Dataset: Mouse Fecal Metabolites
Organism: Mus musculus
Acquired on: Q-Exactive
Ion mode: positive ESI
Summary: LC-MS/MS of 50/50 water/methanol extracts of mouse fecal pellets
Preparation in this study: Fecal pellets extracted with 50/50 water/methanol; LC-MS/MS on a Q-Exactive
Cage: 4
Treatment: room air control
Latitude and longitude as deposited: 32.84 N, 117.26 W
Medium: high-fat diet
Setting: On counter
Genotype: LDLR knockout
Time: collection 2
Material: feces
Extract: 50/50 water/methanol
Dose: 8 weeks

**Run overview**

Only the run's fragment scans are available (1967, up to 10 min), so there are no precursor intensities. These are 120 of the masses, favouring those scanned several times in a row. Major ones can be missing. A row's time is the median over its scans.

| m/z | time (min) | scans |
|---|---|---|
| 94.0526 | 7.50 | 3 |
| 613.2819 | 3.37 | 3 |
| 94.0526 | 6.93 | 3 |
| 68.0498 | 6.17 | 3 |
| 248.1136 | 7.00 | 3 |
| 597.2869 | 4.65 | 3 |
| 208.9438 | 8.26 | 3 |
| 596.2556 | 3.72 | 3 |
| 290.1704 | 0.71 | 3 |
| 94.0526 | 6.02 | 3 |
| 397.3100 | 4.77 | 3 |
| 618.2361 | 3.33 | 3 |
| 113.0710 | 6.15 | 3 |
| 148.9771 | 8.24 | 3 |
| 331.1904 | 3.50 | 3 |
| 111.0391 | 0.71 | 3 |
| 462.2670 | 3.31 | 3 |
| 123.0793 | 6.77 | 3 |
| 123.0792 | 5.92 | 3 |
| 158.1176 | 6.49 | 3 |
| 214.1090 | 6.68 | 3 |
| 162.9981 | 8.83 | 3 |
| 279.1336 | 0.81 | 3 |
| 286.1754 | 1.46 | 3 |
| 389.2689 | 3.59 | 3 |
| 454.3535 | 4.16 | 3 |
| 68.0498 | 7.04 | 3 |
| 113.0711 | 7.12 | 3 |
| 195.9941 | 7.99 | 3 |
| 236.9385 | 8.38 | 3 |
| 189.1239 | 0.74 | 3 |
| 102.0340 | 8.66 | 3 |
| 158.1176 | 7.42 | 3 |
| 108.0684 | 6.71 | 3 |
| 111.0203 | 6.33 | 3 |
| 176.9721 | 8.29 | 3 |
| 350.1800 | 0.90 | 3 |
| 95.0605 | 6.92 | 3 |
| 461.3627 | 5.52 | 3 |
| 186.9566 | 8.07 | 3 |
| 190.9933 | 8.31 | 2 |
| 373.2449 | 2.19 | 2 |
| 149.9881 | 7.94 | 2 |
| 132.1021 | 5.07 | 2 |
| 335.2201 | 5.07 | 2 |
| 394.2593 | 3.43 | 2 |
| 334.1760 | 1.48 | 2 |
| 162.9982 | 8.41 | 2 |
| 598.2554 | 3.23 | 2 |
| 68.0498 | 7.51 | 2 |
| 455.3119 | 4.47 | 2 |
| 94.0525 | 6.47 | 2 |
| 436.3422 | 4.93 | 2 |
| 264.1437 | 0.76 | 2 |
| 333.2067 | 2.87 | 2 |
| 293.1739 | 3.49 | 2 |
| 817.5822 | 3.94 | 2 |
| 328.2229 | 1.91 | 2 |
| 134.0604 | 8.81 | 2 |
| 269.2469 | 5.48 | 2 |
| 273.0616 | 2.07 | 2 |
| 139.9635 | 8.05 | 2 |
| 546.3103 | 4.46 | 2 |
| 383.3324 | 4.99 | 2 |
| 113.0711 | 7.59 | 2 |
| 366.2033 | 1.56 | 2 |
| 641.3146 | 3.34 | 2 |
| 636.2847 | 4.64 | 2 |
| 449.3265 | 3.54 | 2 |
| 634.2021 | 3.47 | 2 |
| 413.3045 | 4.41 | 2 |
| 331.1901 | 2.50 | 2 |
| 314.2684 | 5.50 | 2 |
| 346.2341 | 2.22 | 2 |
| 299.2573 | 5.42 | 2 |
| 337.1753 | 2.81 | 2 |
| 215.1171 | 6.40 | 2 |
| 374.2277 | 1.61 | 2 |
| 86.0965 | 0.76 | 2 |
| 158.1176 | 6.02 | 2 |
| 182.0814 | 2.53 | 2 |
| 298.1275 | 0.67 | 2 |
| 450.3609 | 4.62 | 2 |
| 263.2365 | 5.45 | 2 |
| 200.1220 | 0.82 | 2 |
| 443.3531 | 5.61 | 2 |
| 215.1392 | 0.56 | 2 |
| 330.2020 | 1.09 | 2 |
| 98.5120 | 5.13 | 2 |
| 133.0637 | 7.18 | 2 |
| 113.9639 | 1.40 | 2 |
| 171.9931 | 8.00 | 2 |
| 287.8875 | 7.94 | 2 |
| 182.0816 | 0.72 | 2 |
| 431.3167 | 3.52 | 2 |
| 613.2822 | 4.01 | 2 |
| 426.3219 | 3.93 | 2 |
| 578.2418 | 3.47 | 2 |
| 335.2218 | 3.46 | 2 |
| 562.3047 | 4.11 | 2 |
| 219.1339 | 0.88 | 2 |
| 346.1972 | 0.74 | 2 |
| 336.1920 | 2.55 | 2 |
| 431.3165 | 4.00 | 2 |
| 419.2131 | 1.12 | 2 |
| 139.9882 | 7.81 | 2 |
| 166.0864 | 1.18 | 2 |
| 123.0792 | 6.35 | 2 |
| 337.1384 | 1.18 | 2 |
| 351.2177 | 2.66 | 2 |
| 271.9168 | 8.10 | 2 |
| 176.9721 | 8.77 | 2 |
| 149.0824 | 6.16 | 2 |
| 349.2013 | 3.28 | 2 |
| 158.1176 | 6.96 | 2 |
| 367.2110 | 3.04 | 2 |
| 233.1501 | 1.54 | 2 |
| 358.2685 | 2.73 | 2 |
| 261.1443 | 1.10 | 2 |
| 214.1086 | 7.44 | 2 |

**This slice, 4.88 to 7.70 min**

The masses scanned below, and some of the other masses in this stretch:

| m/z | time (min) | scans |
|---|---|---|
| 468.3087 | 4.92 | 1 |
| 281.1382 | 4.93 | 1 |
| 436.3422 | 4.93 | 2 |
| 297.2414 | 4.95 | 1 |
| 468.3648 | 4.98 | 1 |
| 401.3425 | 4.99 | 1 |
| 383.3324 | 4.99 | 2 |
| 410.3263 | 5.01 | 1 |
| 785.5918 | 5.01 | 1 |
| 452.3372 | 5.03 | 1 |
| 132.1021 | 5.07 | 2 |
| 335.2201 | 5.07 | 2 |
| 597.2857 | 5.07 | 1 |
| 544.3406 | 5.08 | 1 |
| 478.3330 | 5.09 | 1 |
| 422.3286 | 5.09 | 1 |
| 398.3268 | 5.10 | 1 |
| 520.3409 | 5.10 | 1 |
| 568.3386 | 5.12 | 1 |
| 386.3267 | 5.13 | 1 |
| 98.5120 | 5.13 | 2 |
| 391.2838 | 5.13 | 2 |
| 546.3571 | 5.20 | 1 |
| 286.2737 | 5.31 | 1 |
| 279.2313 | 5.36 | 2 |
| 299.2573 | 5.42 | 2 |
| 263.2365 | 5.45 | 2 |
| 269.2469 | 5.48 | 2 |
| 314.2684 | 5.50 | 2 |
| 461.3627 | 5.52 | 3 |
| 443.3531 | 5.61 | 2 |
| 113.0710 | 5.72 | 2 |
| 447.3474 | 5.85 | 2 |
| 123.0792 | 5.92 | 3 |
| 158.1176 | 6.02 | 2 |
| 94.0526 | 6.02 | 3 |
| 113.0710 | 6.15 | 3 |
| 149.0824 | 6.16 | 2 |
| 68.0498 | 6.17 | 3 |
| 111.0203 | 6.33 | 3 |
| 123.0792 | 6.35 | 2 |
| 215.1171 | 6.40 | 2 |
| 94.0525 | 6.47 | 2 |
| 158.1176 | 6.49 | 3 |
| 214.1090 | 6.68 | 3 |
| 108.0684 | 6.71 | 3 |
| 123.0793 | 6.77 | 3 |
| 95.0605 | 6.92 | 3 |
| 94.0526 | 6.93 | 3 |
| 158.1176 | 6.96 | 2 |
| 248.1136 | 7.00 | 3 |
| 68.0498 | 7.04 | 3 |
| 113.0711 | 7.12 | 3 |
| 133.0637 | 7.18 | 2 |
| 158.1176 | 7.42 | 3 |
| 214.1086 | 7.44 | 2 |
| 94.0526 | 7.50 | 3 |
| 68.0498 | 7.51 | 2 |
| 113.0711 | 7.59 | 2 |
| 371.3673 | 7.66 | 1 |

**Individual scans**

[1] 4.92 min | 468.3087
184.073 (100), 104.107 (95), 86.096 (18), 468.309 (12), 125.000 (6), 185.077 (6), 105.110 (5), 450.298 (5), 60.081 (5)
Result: [M+H]+ of LPC 14:0, C22H46NO7P (rule-based lipid annotation).
Peaks:
- 468.309 = precursor
- 450.298 = C22H45NO6P+
- 184.073 = C5H15NO4P+
- 125.000 = C2H6O4P+
- 104.107 = C5H14NO+
- 86.096 = C5H12N+
- 60.081 = C3H10N+

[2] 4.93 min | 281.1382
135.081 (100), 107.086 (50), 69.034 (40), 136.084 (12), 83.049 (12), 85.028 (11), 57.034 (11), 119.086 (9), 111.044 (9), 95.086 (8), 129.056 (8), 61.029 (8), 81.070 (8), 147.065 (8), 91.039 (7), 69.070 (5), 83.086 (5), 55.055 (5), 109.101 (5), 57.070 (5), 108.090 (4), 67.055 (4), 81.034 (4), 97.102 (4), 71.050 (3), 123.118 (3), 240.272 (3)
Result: Composition C15H21O5+; not identified further.
Structure candidates for C15H22O6 [M+H-H2O]+, most likely first:
- Cc1ccc(C2OC(CO)C(O)C(C(O)CO)O2)cc1C: 27%
- Cc1ccc(C2OCC(O)C(C(O)C(O)CO)O2)cc1C: 9%
- Cc1ccc(C2OCC(O)C(C(O)C(O)CO)O2)c(C)c1: 7%
- something else: 57%
Peaks:
- 147.065 = C6H11O4+
- 135.081 = C9H11O+
- 119.086 = C9H11+
- 111.044 = C6H7O2+
- 109.101 = C8H13+
- 107.086 = C8H11+
- 95.086 = C7H11+
- 91.039 = C3H7O3+
- 85.028 = C4H5O2+
- 83.086 = C6H11+
- 83.049 = C5H7O+
- 81.070 = C6H9+
- 69.070 = C5H9+
- 69.034 = C4H5O+
- 67.055 = C5H7+
- 61.029 = C2H5O2+
- 57.070 = C4H9+
- 57.034 = C3H5O+
- 55.055 = C4H7+

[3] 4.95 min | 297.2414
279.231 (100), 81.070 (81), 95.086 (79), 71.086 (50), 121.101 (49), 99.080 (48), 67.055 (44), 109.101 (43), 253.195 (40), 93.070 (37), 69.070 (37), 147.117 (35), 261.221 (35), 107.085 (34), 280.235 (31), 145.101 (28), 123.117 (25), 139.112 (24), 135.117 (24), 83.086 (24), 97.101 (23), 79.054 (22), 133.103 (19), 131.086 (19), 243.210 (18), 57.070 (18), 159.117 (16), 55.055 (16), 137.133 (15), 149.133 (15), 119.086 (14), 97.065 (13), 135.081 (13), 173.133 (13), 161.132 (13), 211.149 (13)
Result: Composition C18H33O3+; not identified further.
Peaks:
- 279.231 = C18H31O2+
- 261.221 = C18H29O+
- 243.210 = C18H27+
- 161.132 = C12H17+
- 159.117 = C12H15+
- 149.133 = C11H17+
- 147.117 = C11H15+
- 145.101 = C11H13+
- 139.112 = C9H15O+
- 137.133 = C10H17+
- 135.117 = C10H15+
- 135.081 = C9H11O+
- 131.086 = C10H11+
- 123.117 = C9H15+
- 121.101 = C9H13+
- 119.086 = C9H11+
- 109.101 = C8H13+
- 107.085 = C8H11+
- 99.080 = C6H11O+
- 97.101 = C7H13+
- 97.065 = C6H9O+
- 95.086 = C7H11+
- 93.070 = C7H9+
- 83.086 = C6H11+
- 81.070 = C6H9+
- 79.054 = C6H7+
- 71.086 = C5H11+
- 69.070 = C5H9+
- 67.055 = C5H7+
- 57.070 = C4H9+
- 55.055 = C4H7+

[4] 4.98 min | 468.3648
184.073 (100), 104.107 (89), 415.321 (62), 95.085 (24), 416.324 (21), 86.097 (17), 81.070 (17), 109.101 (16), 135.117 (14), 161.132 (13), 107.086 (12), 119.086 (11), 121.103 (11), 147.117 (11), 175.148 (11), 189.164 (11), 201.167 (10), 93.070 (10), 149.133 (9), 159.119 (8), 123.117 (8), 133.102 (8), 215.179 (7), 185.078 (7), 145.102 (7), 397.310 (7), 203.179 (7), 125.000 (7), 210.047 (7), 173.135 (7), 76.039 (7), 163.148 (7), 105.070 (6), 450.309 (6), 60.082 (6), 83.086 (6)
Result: Fragments with one fitting formula: 163.148 C12H19+, 161.132 C12H17+, 149.133 C11H17+, 147.117 C11H15+, 145.102 C11H13+, 135.117 C10H15+, 133.102 C10H13+, 123.117 C9H15+, 119.086 C9H11+, 109.101 C8H13+, 107.086 C8H11+, 105.070 C8H9+, 104.107 C5H14NO+, 95.085 C7H11+, 93.070 C7H9+, 86.097 C5H12N+, 83.086 C6H11+, 81.070 C6H9+, 76.039 C2H6NO2+, 60.082 C3H10N+.

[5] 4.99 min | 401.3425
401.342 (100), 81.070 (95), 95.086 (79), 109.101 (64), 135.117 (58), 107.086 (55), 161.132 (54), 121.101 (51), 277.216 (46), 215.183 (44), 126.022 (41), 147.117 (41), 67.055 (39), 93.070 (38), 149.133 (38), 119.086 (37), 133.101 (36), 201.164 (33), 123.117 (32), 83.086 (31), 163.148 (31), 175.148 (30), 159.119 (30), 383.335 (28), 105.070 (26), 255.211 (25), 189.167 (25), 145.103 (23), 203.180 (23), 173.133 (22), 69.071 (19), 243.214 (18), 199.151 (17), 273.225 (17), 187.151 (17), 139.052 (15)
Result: Composition C27H45O2+; not identified further. Likely class: Steroids and steroid derivatives.
Structure candidates for C27H44O2 [M+H]+, most likely first:
- 24-oxocholest-25-en-3beta-ol, C=C(C)C(=O)CCC(C)C1CCC2C3CCC4CC(O)CCC4(C)C3CCC12C: 5%
- CC(=CO)CCCC(C)C1CCC2C3CCC4CC(=O)CCC4(C)C3CCC12C: 5%
- something else: 90%
Peaks:
- 401.342 = precursor
- 277.216 = C18H29O2+
- 255.211 = C19H27+
- 203.180 = C15H23+
- 201.164 = C15H21+
- 175.148 = C13H19+
- 173.133 = C13H17+
- 163.148 = C12H19+
- 161.132 = C12H17+
- 149.133 = C11H17+
- 147.117 = C11H15+
- 135.117 = C10H15+
- 133.101 = C10H13+
- 123.117 = C9H15+
- 121.101 = C9H13+
- 119.086 = C9H11+
- 109.101 = C8H13+
- 107.086 = C8H11+
- 105.070 = C8H9+
- 95.086 = C7H11+
- 93.070 = C7H9+
- 83.086 = C6H11+
- 81.070 = C6H9+
- 69.071 = C5H9+
- 67.055 = C5H7+

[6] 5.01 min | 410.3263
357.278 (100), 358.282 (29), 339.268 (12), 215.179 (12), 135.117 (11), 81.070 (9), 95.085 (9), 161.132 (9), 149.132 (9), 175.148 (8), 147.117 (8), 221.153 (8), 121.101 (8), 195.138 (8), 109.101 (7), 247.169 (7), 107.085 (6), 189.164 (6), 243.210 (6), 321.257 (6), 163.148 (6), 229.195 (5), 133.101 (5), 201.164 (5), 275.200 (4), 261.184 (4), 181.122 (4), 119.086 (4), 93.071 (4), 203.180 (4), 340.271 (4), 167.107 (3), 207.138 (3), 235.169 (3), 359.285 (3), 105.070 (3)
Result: C24H40O4, seen as [M+NH4]+. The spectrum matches Deoxycholic acid, CC(CCC(=O)O)C1CCC2C3CCC4CC(O)CCC4(C)C3CC(O)C12C (MSI level 2). Ambiguous: ChenoDeoxyCholic acid (CC(CCC(=O)O)C1CCC2C3C(O)CC4CC(O)CCC4(C)C3CCC12C) fits too. Belongs to Lipids and lipid-like molecules > Steroids and steroid derivatives.
Peaks:
- 357.278 = C24H37O2+
- 339.268 = C24H35O+
- 321.257 = C24H33+
- 221.153 = C14H21O2+
- 215.179 = C16H23+
- 201.164 = C15H21+
- 195.138 = C12H19O2+
- 189.164 = C14H21+
- 181.122 = C11H17O2+
- 175.148 = C13H19+
- 163.148 = C12H19+
- 161.132 = C12H17+
- 149.132 = C11H17+
- 147.117 = C11H15+
- 135.117 = C10H15+
- 133.101 = C10H13+
- 121.101 = C9H13+
- 119.086 = C9H11+
- 109.101 = C8H13+
- 107.085 = C8H11+
- 105.070 = C8H9+
- 95.085 = C7H11+
- 93.071 = C7H9+
- 81.070 = C6H9+

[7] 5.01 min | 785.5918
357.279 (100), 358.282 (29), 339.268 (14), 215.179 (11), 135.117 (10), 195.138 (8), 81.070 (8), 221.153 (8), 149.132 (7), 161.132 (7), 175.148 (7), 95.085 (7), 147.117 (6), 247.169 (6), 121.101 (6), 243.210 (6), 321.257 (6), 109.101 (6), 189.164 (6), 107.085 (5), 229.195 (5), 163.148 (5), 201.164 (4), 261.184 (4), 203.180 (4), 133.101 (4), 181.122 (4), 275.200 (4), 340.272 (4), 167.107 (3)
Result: Appears at about the same time as scan 6, and together they fit one molecule, C24H40O4, as [M+NH4]+ there and [2M+H]+ here. So this ion is probably C48H81O8+.
Peaks:
- 357.279 = C24H37O2+
- 339.268 = C24H35O+
- 321.257 = C24H33+
- 261.184 = C17H25O2+
- 247.169 = C16H23O2+
- 243.210 = C18H27+
- 229.195 = C17H25+
- 221.153 = C14H21O2+
- 215.179 = C16H23+
- 203.180 = C15H23+
- 201.164 = C15H21+
- 195.138 = C12H19O2+
- 189.164 = C14H21+
- 175.148 = C13H19+
- 163.148 = C12H19+
- 161.132 = C12H17+
- 149.132 = C11H17+
- 147.117 = C11H15+
- 135.117 = C10H15+
- 121.101 = C9H13+
- 109.101 = C8H13+
- 107.085 = C8H11+
- 95.085 = C7H11+
- 81.070 = C6H9+

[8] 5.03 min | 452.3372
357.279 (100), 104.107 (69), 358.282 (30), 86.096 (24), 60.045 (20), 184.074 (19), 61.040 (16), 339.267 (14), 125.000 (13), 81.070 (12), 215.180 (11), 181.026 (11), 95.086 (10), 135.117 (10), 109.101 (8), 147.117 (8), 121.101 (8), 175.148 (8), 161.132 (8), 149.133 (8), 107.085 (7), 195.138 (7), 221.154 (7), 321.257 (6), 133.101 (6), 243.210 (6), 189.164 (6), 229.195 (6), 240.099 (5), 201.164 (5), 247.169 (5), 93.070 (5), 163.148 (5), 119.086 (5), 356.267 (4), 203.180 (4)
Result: Composition C26H46NO5+; not identified further. Likely class: Steroids and steroid derivatives.
Peaks:
- 357.279 = C24H37O2+
- 339.267 = C24H35O+
- 321.257 = C24H33+
- 247.169 = C16H23O2+
- 243.210 = C18H27+
- 229.195 = C17H25+
- 221.154 = C14H21O2+
- 215.180 = C16H23+
- 203.180 = C15H23+
- 201.164 = C15H21+
- 195.138 = C12H19O2+
- 189.164 = C14H21+
- 175.148 = C13H19+
- 163.148 = C12H19+
- 161.132 = C12H17+
- 149.133 = C11H17+
- 147.117 = C11H15+
- 135.117 = C10H15+
- 133.101 = C10H13+
- 121.101 = C9H13+
- 119.086 = C9H11+
- 109.101 = C8H13+
- 107.085 = C8H11+
- 95.086 = C7H11+
- 93.070 = C7H9+
- 81.070 = C6H9+

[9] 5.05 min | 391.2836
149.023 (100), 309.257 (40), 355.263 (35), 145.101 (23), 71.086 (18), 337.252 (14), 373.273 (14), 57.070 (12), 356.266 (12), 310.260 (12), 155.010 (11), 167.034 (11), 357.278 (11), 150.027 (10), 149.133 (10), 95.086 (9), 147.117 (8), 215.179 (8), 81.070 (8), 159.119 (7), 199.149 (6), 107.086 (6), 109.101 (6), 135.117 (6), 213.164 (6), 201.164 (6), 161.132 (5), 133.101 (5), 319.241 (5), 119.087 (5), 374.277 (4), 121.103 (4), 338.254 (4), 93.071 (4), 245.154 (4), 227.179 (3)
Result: Composition C24H39O4+; not identified further. Likely class: Steroids and steroid derivatives. May be an in-source fragment.
Peaks:
- 373.273 = C24H37O3+
- 355.263 = C24H35O2+
- 337.252 = C24H33O+
- 319.241 = C24H31+
- 309.257 = C23H33+
- 215.179 = C16H23+
- 213.164 = C16H21+
- 201.164 = C15H21+
- 199.149 = C15H19+
- 167.034 = C8H7O4+
- 161.132 = C12H17+
- 149.133 = C11H17+
- 149.023 = C8H5O3+
- 147.117 = C11H15+
- 145.101 = C11H13+
- 135.117 = C10H15+
- 133.101 = C10H13+
- 109.101 = C8H13+
- 107.086 = C8H11+
- 95.086 = C7H11+
- 93.071 = C7H9+
- 81.070 = C6H9+
- 71.086 = C5H11+
- 57.070 = C4H9+

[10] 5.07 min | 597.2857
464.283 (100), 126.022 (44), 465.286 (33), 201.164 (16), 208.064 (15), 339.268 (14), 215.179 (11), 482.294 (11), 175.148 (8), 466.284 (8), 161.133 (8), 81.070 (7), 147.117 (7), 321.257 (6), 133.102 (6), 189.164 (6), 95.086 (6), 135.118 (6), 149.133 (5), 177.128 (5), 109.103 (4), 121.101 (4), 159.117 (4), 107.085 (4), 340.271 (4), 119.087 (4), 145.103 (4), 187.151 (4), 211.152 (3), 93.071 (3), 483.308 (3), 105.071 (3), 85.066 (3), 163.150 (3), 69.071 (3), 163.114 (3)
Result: [M+NH4]+ of C26H45NO9S2: Taurochenodeoxycholic acid 3-sulfate, CC(CCC(=O)NCCS(=O)(=O)O)C1CCC2C3C(O)CC4CC(OS(=O)(=O)O)CCC4(C)C3CCC12C, or an isomer much like it. Likely class: Steroids and steroid derivatives.
Structure candidates for C26H45NO9S2 [M+NH4]+, most likely first:
- Taurochenodeoxycholic acid 3-sulfate, CC(CCC(=O)NCCS(=O)(=O)O)C1CCC2C3C(O)CC4CC(OS(=O)(=O)O)CCC4(C)C3CCC12C: 38%
- Taurochenodeoxycholic acid 7-sulfate, CC(CCC(=O)NCCS(=O)(=O)O)C1CCC2C3C(OS(=O)(=O)O)CC4CC(O)CCC4(C)C3CCC12C: 12%
- taurodeoxycholic acid 3-sulfate, CC(CCC(=O)NCCS(=O)(=O)O)C1CCC2C3CCC4CC(OS(=O)(=O)O)CCC4(C)C3CC(O)C12C: 9%
- something else: 41%
Peaks:
- 466.284 = C22H44NO7S+
- 464.283 = C22H42NO9+
- 339.268 = C24H35O+
- 215.179 = C16H23+
- 208.064 = C7H14NO4S+
- 201.164 = C15H21+
- 189.164 = C14H21+
- 177.128 = C12H17O+
- 175.148 = C13H19+
- 161.133 = C12H17+
- 159.117 = C12H15+
- 149.133 = C11H17+
- 147.117 = C11H15+
- 133.102 = C10H13+
- 126.022 = C2H8NO3S+
- 121.101 = C9H13+
- 107.085 = C8H11+
- 95.086 = C7H11+
- 81.070 = C6H9+

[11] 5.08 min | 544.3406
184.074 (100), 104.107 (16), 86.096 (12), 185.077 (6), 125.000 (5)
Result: Level 3: LPC 20:4 | C28H50NO7P | [M+H]+.
Peaks:
- 184.074 = C5H15NO4P+
- 125.000 = C2H6O4P+
- 104.107 = C5H14NO+
- 86.096 = C5H12N+

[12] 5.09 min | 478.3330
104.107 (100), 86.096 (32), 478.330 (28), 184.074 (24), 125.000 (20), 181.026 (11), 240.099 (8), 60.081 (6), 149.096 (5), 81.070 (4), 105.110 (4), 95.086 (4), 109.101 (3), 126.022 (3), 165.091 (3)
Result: Fragments with one fitting formula: 104.107 C5H14NO+, 86.096 C5H12N+, 60.081 C3H10N+.

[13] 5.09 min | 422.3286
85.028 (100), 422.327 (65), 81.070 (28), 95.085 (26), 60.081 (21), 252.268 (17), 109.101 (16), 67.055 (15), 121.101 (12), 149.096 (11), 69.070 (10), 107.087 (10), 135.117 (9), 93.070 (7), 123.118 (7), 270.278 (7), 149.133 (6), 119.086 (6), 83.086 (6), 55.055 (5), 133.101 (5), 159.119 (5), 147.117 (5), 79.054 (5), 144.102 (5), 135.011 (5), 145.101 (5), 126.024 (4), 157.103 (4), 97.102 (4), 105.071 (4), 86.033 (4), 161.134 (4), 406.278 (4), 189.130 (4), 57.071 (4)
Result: Composition C25H44NO4+; not identified further. Likely class: Fatty Acyls.
Peaks:
- 422.327 = precursor
- 270.278 = C17H36NO+
- 252.268 = C17H34N+
- 149.133 = C11H17+
- 149.096 = C10H13O+
- 147.117 = C11H15+
- 145.101 = C11H13+
- 144.102 = C7H14NO2+
- 135.117 = C10H15+
- 133.101 = C10H13+
- 121.101 = C9H13+
- 119.086 = C9H11+
- 109.101 = C8H13+
- 97.102 = C7H13+
- 95.085 = C7H11+
- 93.070 = C7H9+
- 85.028 = C4H5O2+
- 83.086 = C6H11+
- 81.070 = C6H9+
- 79.054 = C6H7+
- 69.070 = C5H9+
- 67.055 = C5H7+
- 60.081 = C3H10N+
- 55.055 = C4H7+

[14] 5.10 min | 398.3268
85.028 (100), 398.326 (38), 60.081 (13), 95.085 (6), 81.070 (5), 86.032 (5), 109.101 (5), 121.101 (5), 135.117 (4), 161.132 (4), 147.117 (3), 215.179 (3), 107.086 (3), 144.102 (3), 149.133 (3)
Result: acylcarnitine; CAR 16:1; C23H43NO4; [M+H]+.
Peaks:
- 398.326 = precursor
- 135.117 = C10H15+
- 121.101 = C9H13+
- 109.101 = C8H13+
- 95.085 = C7H11+
- 85.028 = C4H5O2+
- 81.070 = C6H9+
- 60.081 = C3H10N+

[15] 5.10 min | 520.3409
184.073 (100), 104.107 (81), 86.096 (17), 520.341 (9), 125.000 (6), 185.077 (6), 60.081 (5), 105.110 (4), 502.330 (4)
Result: Lipid: LPC 18:2 (C26H50NO7P, [M+H]+). The chain is known only by its carbons and double bonds.
Peaks:
- 520.341 = precursor
- 184.073 = C5H15NO4P+
- 125.000 = C2H6O4P+
- 104.107 = C5H14NO+
- 86.096 = C5H12N+
- 60.081 = C3H10N+

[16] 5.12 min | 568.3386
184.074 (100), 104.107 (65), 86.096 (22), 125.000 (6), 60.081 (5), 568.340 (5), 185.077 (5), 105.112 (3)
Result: Level 3: LPC 22:6 | C30H50NO7P | [M+H]+.
Peaks:
- 568.340 = precursor
- 184.074 = C5H15NO4P+
- 125.000 = C2H6O4P+
- 104.107 = C5H14NO+
- 86.096 = C5H12N+
- 60.081 = C3H10N+

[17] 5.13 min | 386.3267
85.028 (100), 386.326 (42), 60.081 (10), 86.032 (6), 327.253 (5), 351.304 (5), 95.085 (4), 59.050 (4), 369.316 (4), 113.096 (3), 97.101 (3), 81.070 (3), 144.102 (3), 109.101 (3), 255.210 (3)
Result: Level 3: CAR 15:0 | C22H43NO4 | [M+H]+.
Peaks:
- 386.326 = precursor
- 327.253 = C19H35O4+
- 95.085 = C7H11+
- 85.028 = C4H5O2+
- 60.081 = C3H10N+
- 59.050 = C3H7O+

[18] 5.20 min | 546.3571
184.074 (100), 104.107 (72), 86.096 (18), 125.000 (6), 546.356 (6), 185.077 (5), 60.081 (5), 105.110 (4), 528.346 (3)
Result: Level 3: LPC 20:3 | C28H52NO7P | [M+H]+.
Peaks:
- 546.356 = precursor
- 184.074 = C5H15NO4P+
- 125.000 = C2H6O4P+
- 104.107 = C5H14NO+
- 86.096 = C5H12N+
- 60.081 = C3H10N+

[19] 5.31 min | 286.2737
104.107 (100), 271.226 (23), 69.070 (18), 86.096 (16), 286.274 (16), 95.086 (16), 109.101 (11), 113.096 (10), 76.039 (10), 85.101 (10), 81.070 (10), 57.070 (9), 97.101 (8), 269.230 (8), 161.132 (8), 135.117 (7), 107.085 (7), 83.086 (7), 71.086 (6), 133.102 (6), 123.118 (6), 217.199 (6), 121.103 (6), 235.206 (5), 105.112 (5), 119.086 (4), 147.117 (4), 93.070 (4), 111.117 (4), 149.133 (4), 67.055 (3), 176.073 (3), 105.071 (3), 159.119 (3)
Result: C17H36NO2+; most likely C17H35NO2 as [M+H]+. No structure assigned.
Structure candidates for C17H35NO2 [M+H]+, most likely first:
- N-[(2S)-1-hydroxy-3-methylbutan-2-yl]dodecanamide, CCCCCCCCCCCC(=O)NC(CO)C(C)C: 10%
- N-(5-hydroxypentyl)dodecanamide, CCCCCCCCCCCC(=O)NCCCCCO: 7%
- something else: 83%
Peaks:
- 286.274 = precursor
- 147.117 = C11H15+
- 135.117 = C10H15+
- 133.102 = C10H13+
- 119.086 = C9H11+
- 113.096 = C7H13O+
- 109.101 = C8H13+
- 107.085 = C8H11+
- 104.107 = C5H14NO+
- 97.101 = C7H13+
- 95.086 = C7H11+
- 86.096 = C5H12N+
- 85.101 = C6H13+
- 83.086 = C6H11+
- 81.070 = C6H9+
- 76.039 = C2H6NO2+
- 71.086 = C5H11+
- 69.070 = C5H9+
- 57.070 = C4H9+

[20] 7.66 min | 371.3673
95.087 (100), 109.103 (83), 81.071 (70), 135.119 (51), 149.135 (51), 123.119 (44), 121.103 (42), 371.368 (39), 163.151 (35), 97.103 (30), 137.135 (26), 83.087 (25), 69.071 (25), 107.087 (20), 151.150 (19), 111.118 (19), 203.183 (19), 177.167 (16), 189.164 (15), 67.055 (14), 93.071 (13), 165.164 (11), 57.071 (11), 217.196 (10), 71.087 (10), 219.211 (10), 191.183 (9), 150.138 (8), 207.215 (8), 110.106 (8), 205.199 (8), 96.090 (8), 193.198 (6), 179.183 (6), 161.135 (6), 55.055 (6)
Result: Fragments with one fitting formula: 165.164 C12H21+, 81.071 C6H9+, 71.087 C5H11+, 69.071 C5H9+, 67.055 C5H7+, 57.071 C4H9+, 55.055 C4H7+.

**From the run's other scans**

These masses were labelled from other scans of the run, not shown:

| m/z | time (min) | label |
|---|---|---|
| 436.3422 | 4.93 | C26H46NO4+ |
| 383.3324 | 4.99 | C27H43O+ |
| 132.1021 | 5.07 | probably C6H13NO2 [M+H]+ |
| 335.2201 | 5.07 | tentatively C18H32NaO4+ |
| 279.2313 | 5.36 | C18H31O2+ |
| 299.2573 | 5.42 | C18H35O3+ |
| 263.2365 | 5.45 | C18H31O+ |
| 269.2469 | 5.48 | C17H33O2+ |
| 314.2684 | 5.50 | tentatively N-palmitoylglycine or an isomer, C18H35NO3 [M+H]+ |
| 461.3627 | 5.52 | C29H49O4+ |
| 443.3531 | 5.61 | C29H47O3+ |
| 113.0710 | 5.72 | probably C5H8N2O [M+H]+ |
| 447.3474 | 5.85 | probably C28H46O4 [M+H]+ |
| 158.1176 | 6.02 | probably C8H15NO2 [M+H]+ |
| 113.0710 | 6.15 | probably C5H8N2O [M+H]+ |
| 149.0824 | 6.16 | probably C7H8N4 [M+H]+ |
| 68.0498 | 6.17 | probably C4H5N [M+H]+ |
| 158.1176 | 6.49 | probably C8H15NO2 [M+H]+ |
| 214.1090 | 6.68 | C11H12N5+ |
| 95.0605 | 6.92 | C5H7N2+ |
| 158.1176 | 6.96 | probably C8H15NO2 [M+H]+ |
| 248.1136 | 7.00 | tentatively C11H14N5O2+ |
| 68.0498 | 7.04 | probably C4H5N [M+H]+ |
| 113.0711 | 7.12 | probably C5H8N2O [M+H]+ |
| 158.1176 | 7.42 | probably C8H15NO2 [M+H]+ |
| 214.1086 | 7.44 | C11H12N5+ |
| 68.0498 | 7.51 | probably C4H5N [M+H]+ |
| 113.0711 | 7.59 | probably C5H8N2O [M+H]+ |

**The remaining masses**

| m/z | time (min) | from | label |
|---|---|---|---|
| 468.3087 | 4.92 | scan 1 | LPC 14:0, C22H46NO7P [M+H]+ |
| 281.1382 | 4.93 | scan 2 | C15H21O5+ |
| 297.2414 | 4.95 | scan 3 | C18H33O3+ |
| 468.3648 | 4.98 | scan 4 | unlabelled |
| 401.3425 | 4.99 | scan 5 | C27H45O2+ |
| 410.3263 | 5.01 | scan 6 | putatively Deoxycholic acid or an isomer, C24H40O4 [M+NH4]+ |
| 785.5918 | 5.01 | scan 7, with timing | probably [2M+H]+ of the molecule that gives 410.3263 (putatively Deoxycholic acid or an isomer) |
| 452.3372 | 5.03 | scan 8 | C26H46NO5+ |
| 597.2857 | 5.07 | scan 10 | Taurochenodeoxycholic acid 3-sulfate or an isomer, C26H45NO9S2 [M+NH4]+ |
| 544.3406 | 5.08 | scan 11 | LPC 20:4, C28H50NO7P [M+H]+ |
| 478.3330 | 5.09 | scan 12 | unlabelled |
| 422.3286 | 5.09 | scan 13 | C25H44NO4+ |
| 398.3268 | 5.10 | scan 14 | CAR 16:1, C23H43NO4 [M+H]+ |
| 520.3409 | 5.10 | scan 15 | LPC 18:2, C26H50NO7P [M+H]+ |
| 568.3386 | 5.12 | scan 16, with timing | LPC 22:6, C30H50NO7P [M+H]+, though it may just be [M+Na]+ of the molecule that gives 546.3571 (LPC 20:3) |
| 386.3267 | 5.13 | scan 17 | CAR 15:0, C22H43NO4 [M+H]+ |
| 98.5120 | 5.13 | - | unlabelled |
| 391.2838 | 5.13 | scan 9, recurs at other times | C24H39O4+ (perhaps background, or a peak's tail) |
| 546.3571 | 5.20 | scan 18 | LPC 20:3, C28H52NO7P [M+H]+ |
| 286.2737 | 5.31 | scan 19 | probably C17H35NO2 [M+H]+ |
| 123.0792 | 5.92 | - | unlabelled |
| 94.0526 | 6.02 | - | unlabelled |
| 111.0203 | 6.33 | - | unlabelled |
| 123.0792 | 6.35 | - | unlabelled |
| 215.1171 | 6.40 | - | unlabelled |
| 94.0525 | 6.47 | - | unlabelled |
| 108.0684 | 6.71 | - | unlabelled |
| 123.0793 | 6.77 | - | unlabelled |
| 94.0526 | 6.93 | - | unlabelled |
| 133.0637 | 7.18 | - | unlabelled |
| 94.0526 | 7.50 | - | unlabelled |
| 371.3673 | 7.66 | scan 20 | unlabelled |

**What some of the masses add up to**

- At 5.01 min, 2 masses probably come from one molecule, putatively Deoxycholic acid or an isomer (C24H40O4): 410.3263 [M+NH4]+ and 785.5918 [2M+H]+.